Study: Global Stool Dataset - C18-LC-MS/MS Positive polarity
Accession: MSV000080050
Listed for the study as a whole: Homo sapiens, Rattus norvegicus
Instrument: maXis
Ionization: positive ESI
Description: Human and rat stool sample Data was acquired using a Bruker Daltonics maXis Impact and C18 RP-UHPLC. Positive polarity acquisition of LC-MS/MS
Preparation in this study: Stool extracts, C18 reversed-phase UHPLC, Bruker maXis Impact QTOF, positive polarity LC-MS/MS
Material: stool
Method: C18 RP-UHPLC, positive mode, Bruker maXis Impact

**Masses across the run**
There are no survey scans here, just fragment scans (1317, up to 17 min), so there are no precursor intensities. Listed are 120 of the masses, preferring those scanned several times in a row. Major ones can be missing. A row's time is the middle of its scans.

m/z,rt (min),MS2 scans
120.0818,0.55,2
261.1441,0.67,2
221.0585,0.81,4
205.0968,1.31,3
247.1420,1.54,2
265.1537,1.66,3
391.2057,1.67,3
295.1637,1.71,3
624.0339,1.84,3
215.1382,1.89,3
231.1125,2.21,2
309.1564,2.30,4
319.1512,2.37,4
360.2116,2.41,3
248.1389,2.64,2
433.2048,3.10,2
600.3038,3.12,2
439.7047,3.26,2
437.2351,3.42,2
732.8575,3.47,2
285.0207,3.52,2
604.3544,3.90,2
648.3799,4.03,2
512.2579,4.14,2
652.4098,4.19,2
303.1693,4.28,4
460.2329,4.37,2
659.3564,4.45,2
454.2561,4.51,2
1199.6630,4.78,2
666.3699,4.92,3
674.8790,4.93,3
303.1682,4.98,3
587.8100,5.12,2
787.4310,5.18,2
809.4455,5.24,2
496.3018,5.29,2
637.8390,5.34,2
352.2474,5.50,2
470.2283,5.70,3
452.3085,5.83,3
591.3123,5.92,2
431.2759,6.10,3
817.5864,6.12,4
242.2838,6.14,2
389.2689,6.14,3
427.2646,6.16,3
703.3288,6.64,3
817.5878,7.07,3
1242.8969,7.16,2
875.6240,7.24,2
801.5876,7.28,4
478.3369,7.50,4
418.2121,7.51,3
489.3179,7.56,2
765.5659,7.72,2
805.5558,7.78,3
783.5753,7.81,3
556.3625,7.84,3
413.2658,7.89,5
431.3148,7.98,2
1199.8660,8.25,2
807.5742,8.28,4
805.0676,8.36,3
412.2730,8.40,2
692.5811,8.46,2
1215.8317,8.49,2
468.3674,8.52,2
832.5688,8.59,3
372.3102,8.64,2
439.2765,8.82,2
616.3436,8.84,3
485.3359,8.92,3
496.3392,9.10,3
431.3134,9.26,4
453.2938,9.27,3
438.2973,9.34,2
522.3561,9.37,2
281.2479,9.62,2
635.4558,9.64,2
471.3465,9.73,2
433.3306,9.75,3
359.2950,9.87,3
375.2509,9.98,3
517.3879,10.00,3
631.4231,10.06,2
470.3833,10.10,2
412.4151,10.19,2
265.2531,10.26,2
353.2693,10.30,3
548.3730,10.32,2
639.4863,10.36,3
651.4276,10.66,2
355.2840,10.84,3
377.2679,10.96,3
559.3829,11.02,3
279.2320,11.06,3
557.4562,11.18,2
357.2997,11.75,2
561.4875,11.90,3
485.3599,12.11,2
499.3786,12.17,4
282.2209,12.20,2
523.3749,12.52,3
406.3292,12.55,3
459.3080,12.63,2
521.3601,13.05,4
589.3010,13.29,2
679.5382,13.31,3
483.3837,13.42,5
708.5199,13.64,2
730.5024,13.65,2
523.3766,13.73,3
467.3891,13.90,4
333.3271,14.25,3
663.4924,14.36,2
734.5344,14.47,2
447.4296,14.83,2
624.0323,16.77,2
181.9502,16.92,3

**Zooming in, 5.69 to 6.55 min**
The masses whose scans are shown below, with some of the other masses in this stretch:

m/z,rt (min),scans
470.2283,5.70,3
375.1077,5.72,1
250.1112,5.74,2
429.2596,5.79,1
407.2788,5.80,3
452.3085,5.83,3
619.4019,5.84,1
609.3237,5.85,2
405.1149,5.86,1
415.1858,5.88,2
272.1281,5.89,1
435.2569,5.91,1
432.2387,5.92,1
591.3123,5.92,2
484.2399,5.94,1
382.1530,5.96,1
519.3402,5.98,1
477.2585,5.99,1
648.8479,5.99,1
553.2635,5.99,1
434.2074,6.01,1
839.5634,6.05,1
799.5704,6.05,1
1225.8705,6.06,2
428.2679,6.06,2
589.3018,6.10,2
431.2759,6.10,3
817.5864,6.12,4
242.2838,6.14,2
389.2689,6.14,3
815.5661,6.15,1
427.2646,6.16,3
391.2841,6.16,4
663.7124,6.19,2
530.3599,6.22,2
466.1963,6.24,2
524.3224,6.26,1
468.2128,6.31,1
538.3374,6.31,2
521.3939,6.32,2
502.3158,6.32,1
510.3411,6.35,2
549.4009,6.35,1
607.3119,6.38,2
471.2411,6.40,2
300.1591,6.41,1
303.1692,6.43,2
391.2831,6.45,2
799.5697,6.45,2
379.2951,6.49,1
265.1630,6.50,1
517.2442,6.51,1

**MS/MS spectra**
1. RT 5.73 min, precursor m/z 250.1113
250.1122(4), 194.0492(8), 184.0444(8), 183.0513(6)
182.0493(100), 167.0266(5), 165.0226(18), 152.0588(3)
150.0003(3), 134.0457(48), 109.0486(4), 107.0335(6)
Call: Best ion formula, uncertain: C11H16N5S+. A better scan would help confirm this.
Peak assignments:
- m/z 134.0457 C5H4N5+
- m/z 165.0226 C6H5N4S+
- m/z 182.0493 C6H8N5S+
- m/z 194.0492 C7H8N5S+
- m/z 250.1122 precursor
Structure candidates for C11H15N5S [M+H]+, most likely first:
- N-(3-methylbut-2-enyl)-2-methylsulfanyl-7H-purin-6-amine, CSc1nc(NCC=C(C)C)c2[nH]cnc2n1: 25%
- 2-methylsulfanyl-N-pent-1-enyl-7H-purin-6-amine, CCCC=CNc1nc(SC)nc2nc[nH]c12: 3%
- something else: 72%

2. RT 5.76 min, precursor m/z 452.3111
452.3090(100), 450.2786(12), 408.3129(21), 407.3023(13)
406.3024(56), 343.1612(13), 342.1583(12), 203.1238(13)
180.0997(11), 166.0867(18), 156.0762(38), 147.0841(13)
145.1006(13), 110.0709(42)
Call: Best ion formula, uncertain: C24H42N3O5+. A better scan would help confirm this.

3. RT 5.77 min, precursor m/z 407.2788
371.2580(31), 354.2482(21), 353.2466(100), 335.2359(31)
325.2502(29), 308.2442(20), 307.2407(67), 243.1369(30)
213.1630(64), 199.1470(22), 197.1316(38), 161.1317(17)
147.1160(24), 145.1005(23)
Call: [M+H]+, C24H38O5, CC(CCC(=O)O)C1CCC2C3C(O)CC4CC(O)CCC4(C)C3CC(=O)C12C, 3-alpha-7-beta-12-keto [level 2]. (Steroids and steroid derivatives).
Peak assignments:
- m/z 145.1005 C11H13+
- m/z 147.1160 C11H15+
- m/z 161.1317 C12H17+
- m/z 197.1316 C15H17+
- m/z 199.1470 C15H19+
- m/z 213.1630 C16H21+
- m/z 307.2407 C23H31+
- m/z 325.2502 C23H33O+
- m/z 335.2359 C24H31O+
- m/z 353.2466 C24H33O2+
- m/z 371.2580 C24H35O3+

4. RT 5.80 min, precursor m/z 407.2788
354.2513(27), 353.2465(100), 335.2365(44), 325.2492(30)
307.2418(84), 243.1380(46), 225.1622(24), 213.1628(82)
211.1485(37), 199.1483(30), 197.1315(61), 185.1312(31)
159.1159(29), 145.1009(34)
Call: 3-alpha-7-beta-12-keto, C24H38O5, [M+H]+, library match (level 2). SMILES CC(CCC(=O)O)C1CCC2C3C(O)CC4CC(O)CCC4(C)C3CC(=O)C12C A positional isomer or stereoisomer could give the same spectrum. Belongs to Lipids and lipid-like molecules / Steroids and steroid derivatives.
Peak assignments:
- m/z 145.1009 C11H13+
- m/z 159.1159 C12H15+
- m/z 185.1312 C14H17+
- m/z 197.1315 C15H17+
- m/z 199.1483 C15H19+
- m/z 211.1485 C16H19+
- m/z 213.1628 C16H21+
- m/z 307.2418 C23H31+
- m/z 335.2365 C24H31O+
- m/z 353.2465 C24H33O2+

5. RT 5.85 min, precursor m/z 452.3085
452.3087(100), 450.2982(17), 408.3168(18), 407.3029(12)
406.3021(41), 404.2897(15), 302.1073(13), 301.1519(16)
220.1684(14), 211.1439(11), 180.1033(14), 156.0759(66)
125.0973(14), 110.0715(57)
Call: Best ion formula, uncertain: C24H42N3O5+. A better scan would help confirm this.

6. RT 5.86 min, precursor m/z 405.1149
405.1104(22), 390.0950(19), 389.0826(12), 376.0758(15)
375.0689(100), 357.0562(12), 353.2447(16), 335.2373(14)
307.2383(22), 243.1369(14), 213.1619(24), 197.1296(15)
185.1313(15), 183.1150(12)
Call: Best ion formula, uncertain: C18H22NaO9+.
Peak assignments:
- m/z 185.1313 C14H17+
- m/z 243.1369 C16H19O2+
- m/z 375.0689 C16H16NaO9+
- m/z 376.0758 C16H17NaO9+•
- m/z 389.0826 C17H18NaO9+
- m/z 405.1104 precursor

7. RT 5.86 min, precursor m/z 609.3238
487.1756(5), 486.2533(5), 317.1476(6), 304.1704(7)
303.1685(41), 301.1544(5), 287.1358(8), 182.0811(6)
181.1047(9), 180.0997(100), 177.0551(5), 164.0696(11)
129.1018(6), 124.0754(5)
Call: Ion C33H45N4O7+, likely [M+H]+ of C33H44N4O7; structure open. Likely class: Tetrapyrroles and derivatives.
Peak assignments:
- m/z 124.0754 C7H10NO+
- m/z 129.1018 C6H13N2O+
- m/z 164.0696 C9H10NO2+
- m/z 177.0551 C10H9O3+
- m/z 182.0811 C9H12NO3+
- m/z 301.1544 C17H21N2O3+
- m/z 303.1685 C17H23N2O3+
- m/z 317.1476 C17H21N2O4+

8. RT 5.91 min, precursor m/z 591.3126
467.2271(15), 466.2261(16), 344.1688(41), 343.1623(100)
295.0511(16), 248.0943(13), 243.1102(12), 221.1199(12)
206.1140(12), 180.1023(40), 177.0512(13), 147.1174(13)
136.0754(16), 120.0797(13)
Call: Low-mass fragments fit 136.0754 C8H10NO+, 120.0797 C8H10N+. Commonly read as 136.0754 (tyrosine immonium), though other structures fit. No formula scored well. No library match.

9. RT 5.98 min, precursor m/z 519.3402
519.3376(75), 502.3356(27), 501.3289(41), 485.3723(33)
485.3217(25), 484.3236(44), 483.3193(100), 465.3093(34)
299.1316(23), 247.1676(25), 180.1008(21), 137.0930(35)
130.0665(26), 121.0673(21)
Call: Neutral losses: H2O to 501.3289, 2 H2O to 483.3193, 3 H2O to 465.3093. No formula scored well. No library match.

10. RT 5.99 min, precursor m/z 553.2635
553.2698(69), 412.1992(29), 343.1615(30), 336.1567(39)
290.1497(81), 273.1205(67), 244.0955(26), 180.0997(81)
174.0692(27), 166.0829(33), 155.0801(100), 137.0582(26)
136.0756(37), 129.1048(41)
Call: Low-mass fragments fit 136.0756 C8H10NO+. Commonly read as 136.0756 (tyrosine immonium), though other structures fit. No formula scored well. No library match.

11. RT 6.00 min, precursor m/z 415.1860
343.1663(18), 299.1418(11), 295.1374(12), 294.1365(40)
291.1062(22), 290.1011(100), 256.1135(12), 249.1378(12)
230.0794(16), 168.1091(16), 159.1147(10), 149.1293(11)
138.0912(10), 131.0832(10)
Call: Low-mass fragments fit 138.0912 C8H12NO+. No formula scored well. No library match.

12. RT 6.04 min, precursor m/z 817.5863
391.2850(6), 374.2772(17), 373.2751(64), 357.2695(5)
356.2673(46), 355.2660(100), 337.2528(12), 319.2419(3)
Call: The ion is C48H81O10+. A better scan would help confirm this.

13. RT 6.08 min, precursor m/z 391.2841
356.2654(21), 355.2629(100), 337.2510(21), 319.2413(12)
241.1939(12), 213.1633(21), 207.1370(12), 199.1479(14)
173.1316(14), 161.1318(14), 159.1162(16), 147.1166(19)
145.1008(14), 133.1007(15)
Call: The ion is C24H39O4+. Likely class: Steroids and steroid derivatives.
Peak assignments:
- m/z 133.1007 C10H13+
- m/z 145.1008 C11H13+
- m/z 147.1166 C11H15+
- m/z 159.1162 C12H15+
- m/z 161.1318 C12H17+
- m/z 173.1316 C13H17+
- m/z 199.1479 C15H19+
- m/z 207.1370 C13H19O2+
- m/z 213.1633 C16H21+
- m/z 241.1939 C18H25+
- m/z 319.2413 C24H31+
- m/z 337.2510 C24H33O+
- m/z 355.2629 C24H35O2+

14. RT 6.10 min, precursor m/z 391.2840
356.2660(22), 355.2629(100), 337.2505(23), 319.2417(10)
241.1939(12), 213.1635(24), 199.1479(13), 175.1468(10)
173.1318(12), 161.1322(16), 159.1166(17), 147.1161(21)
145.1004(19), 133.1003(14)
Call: The ion is C24H39O4+. Likely class: Steroids and steroid derivatives.
Peak assignments:
- m/z 133.1003 C10H13+
- m/z 145.1004 C11H13+
- m/z 147.1161 C11H15+
- m/z 159.1166 C12H15+
- m/z 161.1322 C12H17+
- m/z 173.1318 C13H17+
- m/z 175.1468 C13H19+
- m/z 199.1479 C15H19+
- m/z 213.1635 C16H21+
- m/z 241.1939 C18H25+
- m/z 319.2417 C24H31+
- m/z 337.2505 C24H33O+
- m/z 355.2629 C24H35O2+

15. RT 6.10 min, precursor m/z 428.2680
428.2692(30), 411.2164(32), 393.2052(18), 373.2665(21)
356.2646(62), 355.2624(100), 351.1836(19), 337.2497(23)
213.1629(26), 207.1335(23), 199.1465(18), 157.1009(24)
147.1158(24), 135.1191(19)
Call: Low-mass fragments fit 157.1009 C12H13+, 147.1158 C11H15+. No formula scored well. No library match.

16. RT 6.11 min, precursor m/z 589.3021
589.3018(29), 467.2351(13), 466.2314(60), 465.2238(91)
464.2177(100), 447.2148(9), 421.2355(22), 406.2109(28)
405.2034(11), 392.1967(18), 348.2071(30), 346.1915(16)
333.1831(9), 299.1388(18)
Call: Ion C33H41N4O6+, likely [M+H]+ of C33H40N4O6; structure open. Likely class: Tetrapyrroles and derivatives.
Peak assignments:
- m/z 299.1388 C17H19N2O3+
- m/z 333.1831 C23H25O2+
- m/z 346.1915 C22H24N3O+
- m/z 348.2071 C22H26N3O+
- m/z 392.1967 C23H26N3O3+
- m/z 406.2109 C24H28N3O3+
- m/z 447.2148 C28H31O5+
- m/z 464.2177 C26H30N3O5+
- m/z 466.2314 C26H32N3O5+
- m/z 589.3018 precursor
Structure candidates for C33H40N4O6 [M+H]+, most likely first:
- CC=C1C(=CC2=NC(=Cc3[nH]c(CC4NC(=O)C(CC)=C4C)c(C)c3CCC(=O)O)C(CCC(=O)O)=C2C)NC(=O)C1C (in silico): 13%
- something else: 87%

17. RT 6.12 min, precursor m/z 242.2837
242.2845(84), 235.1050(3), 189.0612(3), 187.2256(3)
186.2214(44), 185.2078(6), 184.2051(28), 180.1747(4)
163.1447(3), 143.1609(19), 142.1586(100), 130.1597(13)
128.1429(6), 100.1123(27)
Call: Neutral losses: C4H8 to 186.2214. Tentative formulas, best first: C16H36N+, score 0.78. Under C16H36N+: fragments: 186.2214 C12H28N+, 184.2051 C12H26N+, 142.1586 C9H20N+, 128.1429 C8H18N+, 100.1123 C6H14N+. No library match.

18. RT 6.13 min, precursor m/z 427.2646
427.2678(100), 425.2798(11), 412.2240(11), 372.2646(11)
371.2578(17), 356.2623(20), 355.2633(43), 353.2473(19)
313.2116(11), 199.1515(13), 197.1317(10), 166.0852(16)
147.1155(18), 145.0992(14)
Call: Low-mass fragments fit 147.1155 C11H15+. No formula scored well. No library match.

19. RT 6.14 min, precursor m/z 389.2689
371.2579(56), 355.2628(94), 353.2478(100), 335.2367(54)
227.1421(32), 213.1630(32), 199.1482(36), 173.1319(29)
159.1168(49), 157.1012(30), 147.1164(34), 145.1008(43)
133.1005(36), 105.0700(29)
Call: The ion is C24H37O4+. Likely class: Steroids and steroid derivatives.
Peak assignments:
- m/z 105.0700 C8H9+
- m/z 133.1005 C10H13+
- m/z 145.1008 C11H13+
- m/z 147.1164 C11H15+
- m/z 157.1012 C12H13+
- m/z 159.1168 C12H15+
- m/z 173.1319 C13H17+
- m/z 199.1482 C15H19+
- m/z 213.1630 C16H21+
- m/z 227.1421 C16H19O+
- m/z 335.2367 C24H31O+
- m/z 353.2478 C24H33O2+
- m/z 371.2579 C24H35O3+

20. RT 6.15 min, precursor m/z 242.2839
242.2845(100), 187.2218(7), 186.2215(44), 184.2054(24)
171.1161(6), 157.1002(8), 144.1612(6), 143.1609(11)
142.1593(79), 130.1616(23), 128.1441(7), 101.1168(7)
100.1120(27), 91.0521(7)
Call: Neutral losses: C4H8 to 186.2215. Low-mass fragments fit 142.1593 C9H20N+, 100.1120 C6H14N+. Tentative formulas, best first: C16H36N+, score 0.46. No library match.

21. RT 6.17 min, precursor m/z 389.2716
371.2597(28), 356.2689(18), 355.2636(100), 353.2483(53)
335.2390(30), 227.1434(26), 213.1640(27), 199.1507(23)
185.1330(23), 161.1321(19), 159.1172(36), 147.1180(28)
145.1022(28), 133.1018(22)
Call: Neutral losses: H2O to 371.2597, 3 H2O to 335.2390. Low-mass fragments fit 161.1321 C12H17+, 159.1172 C12H15+. No formula scored well. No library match.

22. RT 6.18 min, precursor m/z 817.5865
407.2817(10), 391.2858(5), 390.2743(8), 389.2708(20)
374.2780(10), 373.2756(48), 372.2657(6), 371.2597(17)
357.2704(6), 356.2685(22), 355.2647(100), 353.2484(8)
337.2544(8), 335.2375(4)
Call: Best ion formula, uncertain: C48H81O10+. A better scan would help confirm this.

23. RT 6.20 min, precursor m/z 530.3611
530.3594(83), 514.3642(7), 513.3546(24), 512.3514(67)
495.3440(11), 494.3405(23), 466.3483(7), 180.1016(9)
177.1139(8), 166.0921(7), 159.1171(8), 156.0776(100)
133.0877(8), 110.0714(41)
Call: Likely His-DCA, CC(CCC(=O)NC(Cc1cnc[nH]1)C(=O)O)C1CCC2C3CCC4CC(O)CCC4(C)C3CC(O)C12C or a close isomer (C30H47N3O5, [M+H]+). Likely class: Steroids and steroid derivatives.
Peak assignments:
- m/z 110.0714 C5H8N3+
- m/z 159.1171 C12H15+
- m/z 180.1016 C10H14NO2+
- m/z 530.3594 precursor

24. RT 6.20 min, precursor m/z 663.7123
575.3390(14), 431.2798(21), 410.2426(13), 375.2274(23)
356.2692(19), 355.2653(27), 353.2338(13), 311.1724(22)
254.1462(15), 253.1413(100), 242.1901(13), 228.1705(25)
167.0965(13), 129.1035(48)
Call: No formula scored well. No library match.

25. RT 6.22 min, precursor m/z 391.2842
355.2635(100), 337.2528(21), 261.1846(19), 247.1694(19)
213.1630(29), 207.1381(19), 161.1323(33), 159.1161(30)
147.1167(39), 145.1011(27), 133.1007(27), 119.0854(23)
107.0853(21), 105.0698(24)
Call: Ion C24H39O4+, likely [M+H]+ of C24H38O4; structure open. Likely class: Steroids and steroid derivatives.
Peak assignments:
- m/z 105.0698 C8H9+
- m/z 107.0853 C8H11+
- m/z 119.0854 C9H11+
- m/z 133.1007 C10H13+
- m/z 145.1011 C11H13+
- m/z 147.1167 C11H15+
- m/z 159.1161 C12H15+
- m/z 161.1323 C12H17+
- m/z 207.1381 C13H19O2+
- m/z 213.1630 C16H21+
- m/z 247.1694 C16H23O2+
- m/z 261.1846 C17H25O2+
- m/z 337.2528 C24H33O+
- m/z 355.2635 C24H35O2+
Structure candidates, most likely first:
- CC(CCC(=O)O)C1CCC2C3CC(=O)C4CC(O)CCC4(C)C3CCC12C as [M+H]+: 16%
- 3beta,7beta-Dihydroxychol-5-en-24-oic Acid, CC(CCC(=O)O)C1CCC2C3C(O)C=C4CC(O)CCC4(C)C3CCC12C as [M+H]+: 6%
- Muricholic acid, CC(CCC(=O)O)C1CCC2C3C(O)C(O)C4CC(O)CCC4(C)C3CCC12C as [M+H-H2O]+: 4%
- 12alpha-hydroxy-3-oxo-5beta-cholan-24-oate, CC(CCC(=O)O)C1CCC2C3CCC4CC(=O)CCC4(C)C3CC(O)C12C as [M+H]+: 4%
- something else: 70%

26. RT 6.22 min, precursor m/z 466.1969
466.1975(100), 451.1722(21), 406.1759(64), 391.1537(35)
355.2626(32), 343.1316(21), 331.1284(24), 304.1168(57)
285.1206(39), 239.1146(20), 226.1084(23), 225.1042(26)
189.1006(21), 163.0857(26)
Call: Best ion formula, uncertain: C25H28N3O6+.
Peak assignments:
- m/z 163.0857 C9H11N2O+
- m/z 226.1084 C14H14N2O+•
- m/z 239.1146 C12H17NO4+•
- m/z 285.1206 C13H19NO6+•
- m/z 304.1168 C16H18NO5+
- m/z 331.1284 C17H19N2O5+
- m/z 343.1316 C23H19O3+
- m/z 391.1537 C24H23O5+
- m/z 406.1759 C23H24N3O4+
- m/z 451.1722 C24H25N3O6+•
- m/z 466.1975 precursor
Structure candidates for C25H27N3O6 [M+H]+, most likely first:
- Uroerythrin, C=CC1=C(C)C(=O)N=C1C=c1[nH]c(=Cc2[nH]c(O)c(C)c2CCC(=O)O)c(CCC(=O)O)c1C: 23%
- C=CC1=C(C)C(=Cc2[nH]c(C=C3NC(=O)C(C)=C3CCC(=O)O)c(CCC(=O)O)c2C)NC1=O: 9%
- C=CC1=C(C)C(=O)NC1=Cc1[nH]c(C=C2NC(=O)C(C)=C2CCC(=O)O)c(CCC(=O)O)c1C: 7%
- something else: 61%

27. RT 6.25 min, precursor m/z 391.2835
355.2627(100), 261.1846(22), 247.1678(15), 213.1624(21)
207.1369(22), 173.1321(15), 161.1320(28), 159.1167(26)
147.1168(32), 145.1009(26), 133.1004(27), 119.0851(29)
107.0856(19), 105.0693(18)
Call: Ion C24H39O4+, likely [M+H]+ of C24H38O4; structure open. Likely class: Steroids and steroid derivatives.
Peak assignments:
- m/z 105.0693 C8H9+
- m/z 107.0856 C8H11+
- m/z 119.0851 C9H11+
- m/z 133.1004 C10H13+
- m/z 145.1009 C11H13+
- m/z 147.1168 C11H15+
- m/z 159.1167 C12H15+
- m/z 161.1320 C12H17+
- m/z 173.1321 C13H17+
- m/z 207.1369 C13H19O2+
- m/z 213.1624 C16H21+
- m/z 247.1678 C16H23O2+
- m/z 261.1846 C17H25O2+
- m/z 355.2627 C24H35O2+
Structure candidates, most likely first:
- CC(CCC(=O)O)C1CCC2C3CC(=O)C4CC(O)CCC4(C)C3CCC12C as [M+H]+: 16%
- 3beta,7beta-Dihydroxychol-5-en-24-oic Acid, CC(CCC(=O)O)C1CCC2C3C(O)C=C4CC(O)CCC4(C)C3CCC12C as [M+H]+: 6%
- Muricholic acid, CC(CCC(=O)O)C1CCC2C3C(O)C(O)C4CC(O)CCC4(C)C3CCC12C as [M+H-H2O]+: 4%
- 12alpha-hydroxy-3-oxo-5beta-cholan-24-oate, CC(CCC(=O)O)C1CCC2C3CCC4CC(=O)CCC4(C)C3CC(O)C12C as [M+H]+: 4%
- something else: 70%

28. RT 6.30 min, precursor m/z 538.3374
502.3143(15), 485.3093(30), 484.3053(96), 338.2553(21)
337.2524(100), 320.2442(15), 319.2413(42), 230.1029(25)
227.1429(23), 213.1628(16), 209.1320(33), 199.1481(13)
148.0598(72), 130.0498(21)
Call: Neutral formula C29H47NO8 ([M+H]+); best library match Glu-CA, SMILES CC(CCC(=O)NC(CCC(=O)O)C(=O)O)C1CCC2C3C(O)CC4CC(O)CCC4(C)C3CC(O)C12C.
Peak assignments:
- m/z 130.0498 C5H8NO3+
- m/z 148.0598 C5H10NO4+
- m/z 199.1481 C15H19+
- m/z 209.1320 C16H17+
- m/z 213.1628 C16H21+
- m/z 227.1429 C16H19O+
- m/z 230.1029 C10H16NO5+
- m/z 484.3053 C29H42NO5+
- m/z 502.3143 C29H44NO6+

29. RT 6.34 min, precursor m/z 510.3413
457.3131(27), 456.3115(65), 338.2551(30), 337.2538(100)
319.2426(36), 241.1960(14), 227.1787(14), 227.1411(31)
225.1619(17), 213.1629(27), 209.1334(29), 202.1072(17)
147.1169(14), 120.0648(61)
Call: The ion is C28H48NO7+. A better scan would help confirm this.

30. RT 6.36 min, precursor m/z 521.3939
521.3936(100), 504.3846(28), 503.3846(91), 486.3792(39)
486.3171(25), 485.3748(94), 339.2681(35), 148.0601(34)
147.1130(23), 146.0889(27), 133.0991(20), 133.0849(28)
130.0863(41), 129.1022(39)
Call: Ion C30H53N2O5+, likely [M+H]+ of C30H52N2O5; structure open. Likely class: Steroids and steroid derivatives.
Peak assignments:
- m/z 129.1022 C6H13N2O+
- m/z 130.0863 C6H12NO2+
- m/z 147.1130 C6H15N2O2+
- m/z 148.0601 C5H10NO4+
- m/z 485.3748 C30H49N2O3+
- m/z 503.3846 C30H51N2O4+
- m/z 521.3936 precursor
Structure candidates for C30H52N2O5 [M+H]+, most likely first:
- Lys-CDCA, CC(CCC(=O)NC(CCCCN)C(=O)O)C1CCC2C3C(O)CC4CC(O)CCC4(C)C3CCC12C: 9%
- CC(CCC(=O)NCCCCC(N)C(=O)O)C1CCC2C3C(O)CC4CC(O)CCC4(C)C3CCC12C (in silico): 6%
- CC(CCC(=O)NCCCCC(N)C(=O)O)C1CCC2C3CCC4CC(O)CCC4(C)C3CC(O)C12C: 5%
- CC(CCC(=O)NCCCCC(N)C(=O)O)C1CCC2C3CC(O)C4CC(O)CCC4(C)C3CCC12C (in silico): 3%
- something else: 77%

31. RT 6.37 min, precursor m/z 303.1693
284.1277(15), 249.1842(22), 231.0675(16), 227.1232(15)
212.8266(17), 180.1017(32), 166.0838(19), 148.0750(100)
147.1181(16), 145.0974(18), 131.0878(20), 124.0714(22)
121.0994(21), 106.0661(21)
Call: Tentatively trichostatin A, CC(C=CC(=O)NO)=CC(C)C(=O)c1ccc(N(C)C)cc1 or a related isomer (C17H22N2O3, [M+H]+).

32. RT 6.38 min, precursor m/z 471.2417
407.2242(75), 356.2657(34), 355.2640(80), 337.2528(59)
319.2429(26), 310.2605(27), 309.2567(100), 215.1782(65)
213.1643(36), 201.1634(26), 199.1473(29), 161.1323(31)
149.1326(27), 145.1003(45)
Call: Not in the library, but it fragments like 12-Ketolithocholic acid (CC(CCC(=O)O)C1CCC2C3CCC4CC(O)CCC4(C)C3CC(=O)C12C) offset by +79.9568 = +O3S. 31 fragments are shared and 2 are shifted. Ion C24H39O7S+, neutral C24H38O7S. Treat the relationship as a lead only.
Peak assignments:
- m/z 145.1003 C11H13+
- m/z 149.1326 C11H17+
- m/z 161.1323 C12H17+
- m/z 199.1473 C15H19+
- m/z 201.1634 C15H21+
- m/z 213.1643 C16H21+
- m/z 215.1782 C16H23+
- m/z 309.2567 C23H33+
- m/z 319.2429 C21H35S+
- m/z 355.2640 C21H39O2S+
- m/z 407.2242 C23H35O4S+

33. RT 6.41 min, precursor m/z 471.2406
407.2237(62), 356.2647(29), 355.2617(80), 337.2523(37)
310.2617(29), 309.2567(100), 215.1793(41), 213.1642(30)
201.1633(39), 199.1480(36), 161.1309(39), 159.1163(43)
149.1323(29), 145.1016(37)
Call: Ion C24H39O7S+, likely [M+H]+ of C24H38O7S; structure open. Likely class: Steroids and steroid derivatives.
Peak assignments:
- m/z 145.1016 C11H13+
- m/z 149.1323 C11H17+
- m/z 159.1163 C12H15+
- m/z 199.1480 C15H19+
- m/z 201.1633 C15H21+
- m/z 213.1642 C16H21+
- m/z 215.1793 C16H23+
- m/z 309.2567 C23H33+
- m/z 407.2237 C23H35O4S+
Structure candidates for C24H38O7S [M+H]+, most likely first:
- CC(CCC(=O)O)C1CCC2C3CCC4CC(OS(=O)(=O)O)CCC4(C)C3CC(=O)C12C (in silico): 13%
- something else: 87%

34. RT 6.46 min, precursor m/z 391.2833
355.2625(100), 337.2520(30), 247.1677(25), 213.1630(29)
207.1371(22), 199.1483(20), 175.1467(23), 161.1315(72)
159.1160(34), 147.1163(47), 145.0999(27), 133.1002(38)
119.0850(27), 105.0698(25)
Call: Ion C24H39O4+, likely [M+H]+ of C24H38O4; structure open. Likely class: Steroids and steroid derivatives.
Peak assignments:
- m/z 105.0698 C8H9+
- m/z 119.0850 C9H11+
- m/z 133.1002 C10H13+
- m/z 145.0999 C11H13+
- m/z 147.1163 C11H15+
- m/z 159.1160 C12H15+
- m/z 161.1315 C12H17+
- m/z 175.1467 C13H19+
- m/z 199.1483 C15H19+
- m/z 207.1371 C13H19O2+
- m/z 213.1630 C16H21+
- m/z 247.1677 C16H23O2+
- m/z 337.2520 C24H33O+
- m/z 355.2625 C24H35O2+
Structure candidates, most likely first:
- CC(CCC(=O)O)C1CCC2C3CC(=O)C4CC(O)CCC4(C)C3CCC12C as [M+H]+: 16%
- 3beta,7beta-Dihydroxychol-5-en-24-oic Acid, CC(CCC(=O)O)C1CCC2C3C(O)C=C4CC(O)CCC4(C)C3CCC12C as [M+H]+: 6%
- Muricholic acid, CC(CCC(=O)O)C1CCC2C3C(O)C(O)C4CC(O)CCC4(C)C3CCC12C as [M+H-H2O]+: 4%
- 12alpha-hydroxy-3-oxo-5beta-cholan-24-oate, CC(CCC(=O)O)C1CCC2C3CCC4CC(=O)CCC4(C)C3CC(O)C12C as [M+H]+: 4%
- something else: 70%

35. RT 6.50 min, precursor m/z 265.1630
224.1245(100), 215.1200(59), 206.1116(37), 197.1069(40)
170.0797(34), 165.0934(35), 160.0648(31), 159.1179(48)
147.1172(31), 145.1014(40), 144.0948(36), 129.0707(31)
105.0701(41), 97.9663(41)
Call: Low-mass fragments fit 147.1172 C11H15+, 145.1014 C11H13+, 105.0701 C8H9+. No formula scored well. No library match.

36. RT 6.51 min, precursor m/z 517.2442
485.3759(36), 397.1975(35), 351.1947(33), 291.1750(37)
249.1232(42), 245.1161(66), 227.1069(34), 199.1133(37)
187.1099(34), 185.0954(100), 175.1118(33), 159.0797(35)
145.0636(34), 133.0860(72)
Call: Ion C28H37O9+, likely [M+H]+ of C28H36O9; structure open. A better scan would help confirm this.
Peak assignments:
- m/z 133.0860 C6H13O3+
- m/z 145.0636 C10H9O+
- m/z 159.0797 C11H11O+
- m/z 175.1118 C12H15O+
- m/z 185.0954 C13H13O+
- m/z 227.1069 C15H15O2+
- m/z 245.1161 C15H17O3+
- m/z 291.1750 C21H23O+
- m/z 351.1947 C23H27O3+

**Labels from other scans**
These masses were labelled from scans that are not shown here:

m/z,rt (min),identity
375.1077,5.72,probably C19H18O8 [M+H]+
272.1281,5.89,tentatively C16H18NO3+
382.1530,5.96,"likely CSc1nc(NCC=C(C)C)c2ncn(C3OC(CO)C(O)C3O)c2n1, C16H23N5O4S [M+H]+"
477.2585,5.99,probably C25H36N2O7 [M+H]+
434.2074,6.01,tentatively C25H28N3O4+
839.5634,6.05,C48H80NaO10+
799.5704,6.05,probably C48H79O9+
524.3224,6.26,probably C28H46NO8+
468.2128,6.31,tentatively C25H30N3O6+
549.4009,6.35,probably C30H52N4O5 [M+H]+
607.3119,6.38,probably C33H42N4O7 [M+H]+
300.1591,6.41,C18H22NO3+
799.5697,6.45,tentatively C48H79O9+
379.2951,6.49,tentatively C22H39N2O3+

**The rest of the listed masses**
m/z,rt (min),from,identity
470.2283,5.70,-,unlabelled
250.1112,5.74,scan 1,tentatively C11H16N5S+
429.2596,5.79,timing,probably [M+Na]+ of the molecule that gives 407.2788 (putatively 3-alpha-7-beta-12-keto)
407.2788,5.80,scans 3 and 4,"putatively 3-alpha-7-beta-12-keto, C24H38O5 [M+H]+"
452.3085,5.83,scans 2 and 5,tentatively C24H42N3O5+
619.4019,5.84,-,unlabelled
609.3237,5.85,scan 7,probably C33H44N4O7 [M+H]+
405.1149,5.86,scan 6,tentatively C18H22NaO9+
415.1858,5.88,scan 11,unlabelled
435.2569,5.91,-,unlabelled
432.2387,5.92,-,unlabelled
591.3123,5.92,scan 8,unlabelled
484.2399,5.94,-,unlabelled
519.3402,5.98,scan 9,unlabelled
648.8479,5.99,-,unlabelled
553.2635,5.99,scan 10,unlabelled
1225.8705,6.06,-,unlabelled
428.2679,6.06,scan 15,unlabelled
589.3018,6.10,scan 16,probably C33H40N4O6 [M+H]+
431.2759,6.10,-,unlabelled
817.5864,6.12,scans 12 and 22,probably C48H81O10+
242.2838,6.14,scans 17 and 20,unlabelled
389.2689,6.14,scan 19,C24H37O4+
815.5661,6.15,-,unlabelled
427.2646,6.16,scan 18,unlabelled
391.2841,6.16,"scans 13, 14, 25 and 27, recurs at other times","probably C24H38O4 [M+H]+ (perhaps background, or a peak's tail)"
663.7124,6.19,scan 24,unlabelled
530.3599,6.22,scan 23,"likely His-DCA or an isomer, C30H47N3O5 [M+H]+"
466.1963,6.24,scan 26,tentatively C25H28N3O6+
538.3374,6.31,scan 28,"putatively Glu-CA, C29H47NO8 [M+H]+"
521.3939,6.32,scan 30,probably C30H52N2O5 [M+H]+
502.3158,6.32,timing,probably [M+H-2H2O]+ of the molecule that gives 538.3374 (putatively Glu-CA)
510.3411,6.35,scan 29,probably C28H48NO7+
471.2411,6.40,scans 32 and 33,probably C24H38O7S [M+H]+
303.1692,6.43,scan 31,"tentatively trichostatin A or an isomer, C17H22N2O3 [M+H]+"
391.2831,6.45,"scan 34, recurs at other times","probably C24H38O4 [M+H]+ (perhaps background, or a peak's tail)"
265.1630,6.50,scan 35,unlabelled
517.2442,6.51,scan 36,probably C28H36O9 [M+H]+

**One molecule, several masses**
- At 5.80 min, 2 masses probably come from one molecule, putatively 3-alpha-7-beta-12-keto (C24H38O5): 407.2788 [M+H]+ and 429.2596 [M+Na]+.
- At 6.31 min, 2 masses probably come from one molecule, putatively Glu-CA (C29H47NO8): 538.3374 [M+H]+ and 502.3158 [M+H-2H2O]+.